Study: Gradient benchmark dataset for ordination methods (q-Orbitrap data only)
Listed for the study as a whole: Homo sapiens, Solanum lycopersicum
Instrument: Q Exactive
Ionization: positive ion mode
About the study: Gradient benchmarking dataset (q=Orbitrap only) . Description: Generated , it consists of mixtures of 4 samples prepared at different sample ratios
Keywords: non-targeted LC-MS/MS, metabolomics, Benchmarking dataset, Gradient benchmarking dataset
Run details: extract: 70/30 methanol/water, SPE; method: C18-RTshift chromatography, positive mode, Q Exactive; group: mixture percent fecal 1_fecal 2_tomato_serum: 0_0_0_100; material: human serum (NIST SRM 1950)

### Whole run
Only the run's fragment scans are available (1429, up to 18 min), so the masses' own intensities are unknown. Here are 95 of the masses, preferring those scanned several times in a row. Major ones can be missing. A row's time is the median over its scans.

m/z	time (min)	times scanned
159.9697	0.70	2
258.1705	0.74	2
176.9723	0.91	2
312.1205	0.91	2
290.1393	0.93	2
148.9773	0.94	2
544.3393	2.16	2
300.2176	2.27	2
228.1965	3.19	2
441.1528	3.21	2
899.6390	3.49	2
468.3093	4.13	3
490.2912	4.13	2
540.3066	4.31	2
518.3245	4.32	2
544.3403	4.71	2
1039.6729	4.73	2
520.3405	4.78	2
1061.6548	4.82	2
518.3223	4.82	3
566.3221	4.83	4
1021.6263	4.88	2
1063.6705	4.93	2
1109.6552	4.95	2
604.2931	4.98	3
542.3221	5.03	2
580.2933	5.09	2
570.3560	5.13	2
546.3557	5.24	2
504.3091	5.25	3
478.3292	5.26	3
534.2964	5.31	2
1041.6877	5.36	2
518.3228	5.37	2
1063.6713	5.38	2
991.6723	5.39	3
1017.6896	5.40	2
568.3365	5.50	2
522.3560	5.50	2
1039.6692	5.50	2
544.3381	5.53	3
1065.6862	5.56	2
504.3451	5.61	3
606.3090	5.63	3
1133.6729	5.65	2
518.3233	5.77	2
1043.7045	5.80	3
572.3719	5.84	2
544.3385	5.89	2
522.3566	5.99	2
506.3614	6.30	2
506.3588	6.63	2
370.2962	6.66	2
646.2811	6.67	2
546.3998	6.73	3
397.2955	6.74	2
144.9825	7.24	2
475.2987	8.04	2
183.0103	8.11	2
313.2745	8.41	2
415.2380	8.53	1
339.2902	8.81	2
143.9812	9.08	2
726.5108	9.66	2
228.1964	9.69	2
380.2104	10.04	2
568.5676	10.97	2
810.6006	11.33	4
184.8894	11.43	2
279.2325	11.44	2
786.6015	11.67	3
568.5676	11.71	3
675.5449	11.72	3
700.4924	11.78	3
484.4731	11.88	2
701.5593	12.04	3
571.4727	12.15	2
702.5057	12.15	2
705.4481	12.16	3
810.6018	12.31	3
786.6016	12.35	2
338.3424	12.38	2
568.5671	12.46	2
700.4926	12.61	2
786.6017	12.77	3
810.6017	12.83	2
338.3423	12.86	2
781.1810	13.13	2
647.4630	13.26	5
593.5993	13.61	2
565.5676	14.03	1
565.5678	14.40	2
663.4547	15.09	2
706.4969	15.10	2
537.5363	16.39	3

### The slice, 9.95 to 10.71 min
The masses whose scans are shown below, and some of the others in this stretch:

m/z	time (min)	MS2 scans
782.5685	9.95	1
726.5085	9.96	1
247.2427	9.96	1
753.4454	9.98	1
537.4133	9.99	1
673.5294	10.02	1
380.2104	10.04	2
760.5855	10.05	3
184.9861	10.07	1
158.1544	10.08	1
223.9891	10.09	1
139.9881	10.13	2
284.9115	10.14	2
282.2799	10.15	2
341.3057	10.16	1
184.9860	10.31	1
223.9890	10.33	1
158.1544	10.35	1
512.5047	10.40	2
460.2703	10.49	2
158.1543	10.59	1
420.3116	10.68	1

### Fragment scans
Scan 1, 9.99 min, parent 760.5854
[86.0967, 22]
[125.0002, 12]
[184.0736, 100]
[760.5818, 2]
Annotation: PC 34:1, C42H82NO8P, [M+H]+; phosphatidylcholine by its class-specific fragments.
Peak assignments:
  86.0967 = C5H12N+
  125.0002 = C2H6O4P+
  184.0736 = C5H15NO4P+
  760.5818 = C42H83NO8P+ precursor

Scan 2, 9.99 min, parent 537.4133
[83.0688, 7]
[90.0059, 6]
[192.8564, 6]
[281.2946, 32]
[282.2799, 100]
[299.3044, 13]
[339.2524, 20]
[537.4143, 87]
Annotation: Unknown.

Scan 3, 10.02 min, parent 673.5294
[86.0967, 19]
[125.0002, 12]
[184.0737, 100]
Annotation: SM 32:2;O2, C37H73N2O6P, [M+H]+; sphingomyelin by its class-specific fragments. Only the total of carbons and double bonds is known.
Peak assignments:
  86.0967 = C5H12N+
  125.0002 = C2H6O4P+
  184.0737 = C5H15NO4P+

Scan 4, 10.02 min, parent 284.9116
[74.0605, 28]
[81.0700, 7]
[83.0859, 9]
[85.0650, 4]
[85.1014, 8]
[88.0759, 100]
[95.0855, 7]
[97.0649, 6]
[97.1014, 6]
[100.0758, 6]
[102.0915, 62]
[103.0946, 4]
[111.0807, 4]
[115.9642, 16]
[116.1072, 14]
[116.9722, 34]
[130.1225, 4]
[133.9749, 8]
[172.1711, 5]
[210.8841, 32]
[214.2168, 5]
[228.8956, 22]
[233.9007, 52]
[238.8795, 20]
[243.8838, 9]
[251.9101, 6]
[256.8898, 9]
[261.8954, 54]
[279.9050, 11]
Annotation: By mass alone: 83.0859 C6H11+, 81.0700 C6H9+, 74.0605 C3H8NO+.

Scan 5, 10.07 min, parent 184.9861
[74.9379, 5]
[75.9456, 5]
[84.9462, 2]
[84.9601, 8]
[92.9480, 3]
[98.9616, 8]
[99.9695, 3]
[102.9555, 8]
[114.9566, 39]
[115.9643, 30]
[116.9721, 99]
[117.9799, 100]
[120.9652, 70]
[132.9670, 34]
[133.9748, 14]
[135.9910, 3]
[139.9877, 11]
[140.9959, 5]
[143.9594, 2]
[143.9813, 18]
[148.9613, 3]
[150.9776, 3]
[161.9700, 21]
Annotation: Reads as inorganic or metal-containing ion. Estimated probability 0.80.

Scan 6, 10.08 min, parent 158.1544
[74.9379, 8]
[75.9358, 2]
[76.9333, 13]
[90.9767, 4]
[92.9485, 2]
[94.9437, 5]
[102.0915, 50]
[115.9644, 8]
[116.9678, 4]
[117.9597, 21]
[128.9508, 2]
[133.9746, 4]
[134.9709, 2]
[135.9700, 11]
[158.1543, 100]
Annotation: Ion C9H20NO+, likely [M+H]+ of C9H19NO; structure open.

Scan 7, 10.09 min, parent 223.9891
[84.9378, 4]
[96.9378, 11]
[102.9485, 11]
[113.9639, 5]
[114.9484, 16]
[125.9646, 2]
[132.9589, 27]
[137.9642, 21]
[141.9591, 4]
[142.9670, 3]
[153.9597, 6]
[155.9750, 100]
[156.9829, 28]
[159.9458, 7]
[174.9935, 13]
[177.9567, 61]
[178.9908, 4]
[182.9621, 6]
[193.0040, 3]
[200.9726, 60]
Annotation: Reads as inorganic or metal-containing ion. Estimated probability 0.80.

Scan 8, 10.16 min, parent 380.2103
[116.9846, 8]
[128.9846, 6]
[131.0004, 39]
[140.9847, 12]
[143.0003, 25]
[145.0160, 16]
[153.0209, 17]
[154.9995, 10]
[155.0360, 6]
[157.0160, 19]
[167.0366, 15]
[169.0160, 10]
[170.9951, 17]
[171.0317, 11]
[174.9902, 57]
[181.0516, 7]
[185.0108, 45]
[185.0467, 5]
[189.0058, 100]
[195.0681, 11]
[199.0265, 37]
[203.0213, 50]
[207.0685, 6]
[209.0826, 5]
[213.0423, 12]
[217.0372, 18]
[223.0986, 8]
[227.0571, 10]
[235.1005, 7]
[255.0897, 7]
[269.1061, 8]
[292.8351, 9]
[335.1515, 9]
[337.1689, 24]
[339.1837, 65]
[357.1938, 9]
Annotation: Reads as metal adduct ion. Estimated probability 0.87.

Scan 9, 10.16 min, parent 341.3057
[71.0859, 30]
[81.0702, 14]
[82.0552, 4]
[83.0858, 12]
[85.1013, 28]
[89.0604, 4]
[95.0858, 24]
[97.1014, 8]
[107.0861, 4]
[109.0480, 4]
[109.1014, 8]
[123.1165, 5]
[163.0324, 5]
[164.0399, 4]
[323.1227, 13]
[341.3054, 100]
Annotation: Composition C21H41O3+; not identified further. Estimated probability 1.00. Likely class: Glycerolipids.
Peak assignments:
  71.0859 = C5H11+
  81.0702 = C6H9+
  83.0858 = C6H11+
  85.1013 = C6H13+
  95.0858 = C7H11+
  97.1014 = C7H13+
  107.0861 = C8H11+
  109.1014 = C8H13+
  123.1165 = C9H15+
  341.3054 = C21H41O3+ precursor

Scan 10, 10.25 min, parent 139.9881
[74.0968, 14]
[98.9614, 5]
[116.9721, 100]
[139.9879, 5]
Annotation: Reads as inorganic or metal-containing ion. Estimated probability 0.80.

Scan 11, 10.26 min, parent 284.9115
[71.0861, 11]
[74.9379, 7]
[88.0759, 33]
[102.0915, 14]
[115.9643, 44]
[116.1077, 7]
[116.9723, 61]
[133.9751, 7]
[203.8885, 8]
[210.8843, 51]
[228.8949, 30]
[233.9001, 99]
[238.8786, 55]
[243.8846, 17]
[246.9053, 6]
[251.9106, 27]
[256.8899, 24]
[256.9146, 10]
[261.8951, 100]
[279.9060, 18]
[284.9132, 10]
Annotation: Reads as inorganic or metal-containing ion. Estimated probability 0.80.

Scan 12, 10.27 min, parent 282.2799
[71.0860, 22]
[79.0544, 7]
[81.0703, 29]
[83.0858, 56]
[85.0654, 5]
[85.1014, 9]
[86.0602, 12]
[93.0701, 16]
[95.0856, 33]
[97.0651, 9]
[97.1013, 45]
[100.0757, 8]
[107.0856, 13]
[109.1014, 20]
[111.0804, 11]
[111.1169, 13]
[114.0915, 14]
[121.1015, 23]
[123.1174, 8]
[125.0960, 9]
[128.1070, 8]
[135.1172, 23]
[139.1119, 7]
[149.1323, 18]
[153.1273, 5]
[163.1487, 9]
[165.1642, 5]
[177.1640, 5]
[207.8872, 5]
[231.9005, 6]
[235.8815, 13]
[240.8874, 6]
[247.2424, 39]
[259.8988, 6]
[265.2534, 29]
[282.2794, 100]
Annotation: A weak lead: FA 18:1 amide, C18H35NO, [M+H]+. Estimated probability 0.51.
Peak assignments:
  71.0860 = C5H11+
  79.0544 = C6H7+
  81.0703 = C6H9+
  83.0858 = C6H11+
  85.0654 = C5H9O+
  85.1014 = C6H13+
  86.0602 = C4H8NO+
  93.0701 = C7H9+
  95.0856 = C7H11+
  97.0651 = C6H9O+
  97.1013 = C7H13+
  100.0757 = C5H10NO+
  107.0856 = C8H11+
  109.1014 = C8H13+
  111.0804 = C7H11O+
  111.1169 = C8H15+
  114.0915 = C6H12NO+
  121.1015 = C9H13+
  123.1174 = C9H15+
  125.0960 = C8H13O+
  128.1070 = C7H14NO+
  135.1172 = C10H15+
  139.1119 = C9H15O+
  149.1323 = C11H17+
  153.1273 = C10H17O+
  165.1642 = C12H21+
  247.2424 = C18H31+ (loss of H2O + NH3)
  265.2534 = C18H33O+ (loss of NH3)
  282.2794 = C18H36NO+ precursor

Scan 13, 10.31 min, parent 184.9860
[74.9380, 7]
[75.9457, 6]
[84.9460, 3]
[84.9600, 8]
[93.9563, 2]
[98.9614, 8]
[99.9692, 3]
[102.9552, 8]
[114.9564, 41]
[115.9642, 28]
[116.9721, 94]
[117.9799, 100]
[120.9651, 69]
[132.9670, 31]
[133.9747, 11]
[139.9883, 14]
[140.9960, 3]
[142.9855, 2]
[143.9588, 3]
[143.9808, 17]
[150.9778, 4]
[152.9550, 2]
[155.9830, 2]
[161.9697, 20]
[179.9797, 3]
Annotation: Reads as inorganic or metal-containing ion. Estimated probability 0.80.

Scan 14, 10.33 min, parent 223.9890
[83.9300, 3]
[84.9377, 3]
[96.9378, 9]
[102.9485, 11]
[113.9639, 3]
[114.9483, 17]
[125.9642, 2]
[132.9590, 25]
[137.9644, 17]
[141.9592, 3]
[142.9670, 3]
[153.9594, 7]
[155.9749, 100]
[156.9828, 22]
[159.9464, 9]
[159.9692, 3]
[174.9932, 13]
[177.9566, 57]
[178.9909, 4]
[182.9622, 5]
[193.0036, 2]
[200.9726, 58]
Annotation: Reads as inorganic or metal-containing ion. Estimated probability 0.80.

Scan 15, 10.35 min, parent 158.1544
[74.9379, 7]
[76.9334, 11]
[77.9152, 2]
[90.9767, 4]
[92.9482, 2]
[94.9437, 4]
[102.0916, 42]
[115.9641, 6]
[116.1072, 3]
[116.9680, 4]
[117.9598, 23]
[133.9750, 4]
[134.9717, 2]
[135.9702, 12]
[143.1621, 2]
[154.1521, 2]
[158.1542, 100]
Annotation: Best ion formula, uncertain: C9H20NO+.

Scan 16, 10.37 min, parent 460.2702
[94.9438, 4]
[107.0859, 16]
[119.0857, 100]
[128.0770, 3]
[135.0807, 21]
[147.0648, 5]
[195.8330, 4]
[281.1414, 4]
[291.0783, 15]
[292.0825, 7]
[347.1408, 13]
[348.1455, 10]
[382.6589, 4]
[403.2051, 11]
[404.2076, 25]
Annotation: Best ion formula, uncertain: C26H38NO6+. Estimated probability 0.72.
Peak assignments:
  107.0859 = C8H11+
  119.0857 = C9H11+
  135.0807 = C9H11O+
  147.0648 = C6H11O4+
  348.1455 = C18H22NO6+
  404.2076 = C22H30NO6+ (loss of C4H8)

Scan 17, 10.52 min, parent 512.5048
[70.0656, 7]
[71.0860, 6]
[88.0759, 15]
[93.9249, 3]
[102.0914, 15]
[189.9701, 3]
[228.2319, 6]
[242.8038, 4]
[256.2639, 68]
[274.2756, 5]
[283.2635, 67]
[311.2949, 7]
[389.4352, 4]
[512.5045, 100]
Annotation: Composition C32H66NO3+; not identified further. Estimated probability 0.99.
Peak assignments:
  70.0656 = C4H8N+
  71.0860 = C5H11+
  88.0759 = C4H10NO+
  102.0914 = C5H12NO+
  228.2319 = C14H30NO+
  256.2639 = C16H34NO+
  283.2635 = C18H35O2+
  311.2949 = C20H39O2+
  512.5045 = C32H66NO3+ precursor

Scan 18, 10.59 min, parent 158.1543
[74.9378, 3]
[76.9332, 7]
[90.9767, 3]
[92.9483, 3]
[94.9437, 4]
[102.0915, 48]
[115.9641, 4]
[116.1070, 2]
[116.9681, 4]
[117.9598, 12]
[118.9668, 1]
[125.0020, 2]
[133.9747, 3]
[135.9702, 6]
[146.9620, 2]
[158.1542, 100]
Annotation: Ion C9H20NO+, likely [M+H]+ of C9H19NO; structure open. Estimated probability 0.89.
Peak assignments:
  102.0915 = C5H12NO+ (loss of C4H8)
  116.1070 = C6H14NO+ (loss of C3H6)
  158.1542 = C9H20NO+ precursor

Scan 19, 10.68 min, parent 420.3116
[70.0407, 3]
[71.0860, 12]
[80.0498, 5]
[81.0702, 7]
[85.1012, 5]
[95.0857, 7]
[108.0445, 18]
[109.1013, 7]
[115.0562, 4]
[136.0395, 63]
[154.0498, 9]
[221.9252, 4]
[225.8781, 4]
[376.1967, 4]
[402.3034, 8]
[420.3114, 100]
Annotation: Composition C25H42NO4+; not identified further. Estimated probability 1.00. Likely class: Benzene and substituted derivatives.
Peak assignments:
  71.0860 = C5H11+
  80.0498 = C5H6N+
  81.0702 = C6H9+
  85.1012 = C6H13+
  95.0857 = C7H11+
  108.0445 = C6H6NO+
  109.1013 = C8H13+
  136.0395 = C7H6NO2+
  154.0498 = C7H8NO3+
  420.3114 = C25H42NO4+ precursor

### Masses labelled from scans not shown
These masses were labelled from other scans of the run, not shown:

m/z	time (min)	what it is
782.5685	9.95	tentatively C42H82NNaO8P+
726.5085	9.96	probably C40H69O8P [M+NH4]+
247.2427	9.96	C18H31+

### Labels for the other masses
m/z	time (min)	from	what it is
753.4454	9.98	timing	probably [M+2Na-H]+ of the molecule that gives 726.5085 (C40H69O8P)
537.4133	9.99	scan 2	unknown
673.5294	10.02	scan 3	SM 32:2;O2, C37H73N2O6P [M+H]+
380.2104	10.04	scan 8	probably a metal adduct ion
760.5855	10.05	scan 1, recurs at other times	PC 34:1, C42H82NO8P [M+H]+ (perhaps background, or a peak's tail)
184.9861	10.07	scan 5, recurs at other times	probably an inorganic or metal-containing ion (perhaps background, or a peak's tail)
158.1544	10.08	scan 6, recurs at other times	probably C9H19NO [M+H]+ (perhaps background, or a peak's tail)
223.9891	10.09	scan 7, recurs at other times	probably an inorganic or metal-containing ion (perhaps background, or a peak's tail)
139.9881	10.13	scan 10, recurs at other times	probably an inorganic or metal-containing ion (perhaps background, or a peak's tail)
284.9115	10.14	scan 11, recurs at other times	probably an inorganic or metal-containing ion (perhaps background, or a peak's tail)
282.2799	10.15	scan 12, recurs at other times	tentatively FA 18:1 amide, C18H35NO [M+H]+, usually a lab contaminant (perhaps background, or a peak's tail)
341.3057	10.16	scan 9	C21H41O3+
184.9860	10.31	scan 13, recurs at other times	probably an inorganic or metal-containing ion (perhaps background, or a peak's tail)
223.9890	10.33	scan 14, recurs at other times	probably an inorganic or metal-containing ion (perhaps background, or a peak's tail)
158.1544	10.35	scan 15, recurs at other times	tentatively C9H20NO+ (perhaps background, or a peak's tail)
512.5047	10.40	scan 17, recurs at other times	C32H66NO3+ (perhaps background, or a peak's tail)
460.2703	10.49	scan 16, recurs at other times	tentatively C26H38NO6+ (perhaps background, or a peak's tail)
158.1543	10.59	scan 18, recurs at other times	probably C9H19NO [M+H]+ (perhaps background, or a peak's tail)
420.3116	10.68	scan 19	C25H42NO4+

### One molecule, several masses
- At 9.96 min, 2 masses probably come from one molecule, C40H69O8P: 726.5085 [M+NH4]+ and 753.4454 [M+2Na-H]+.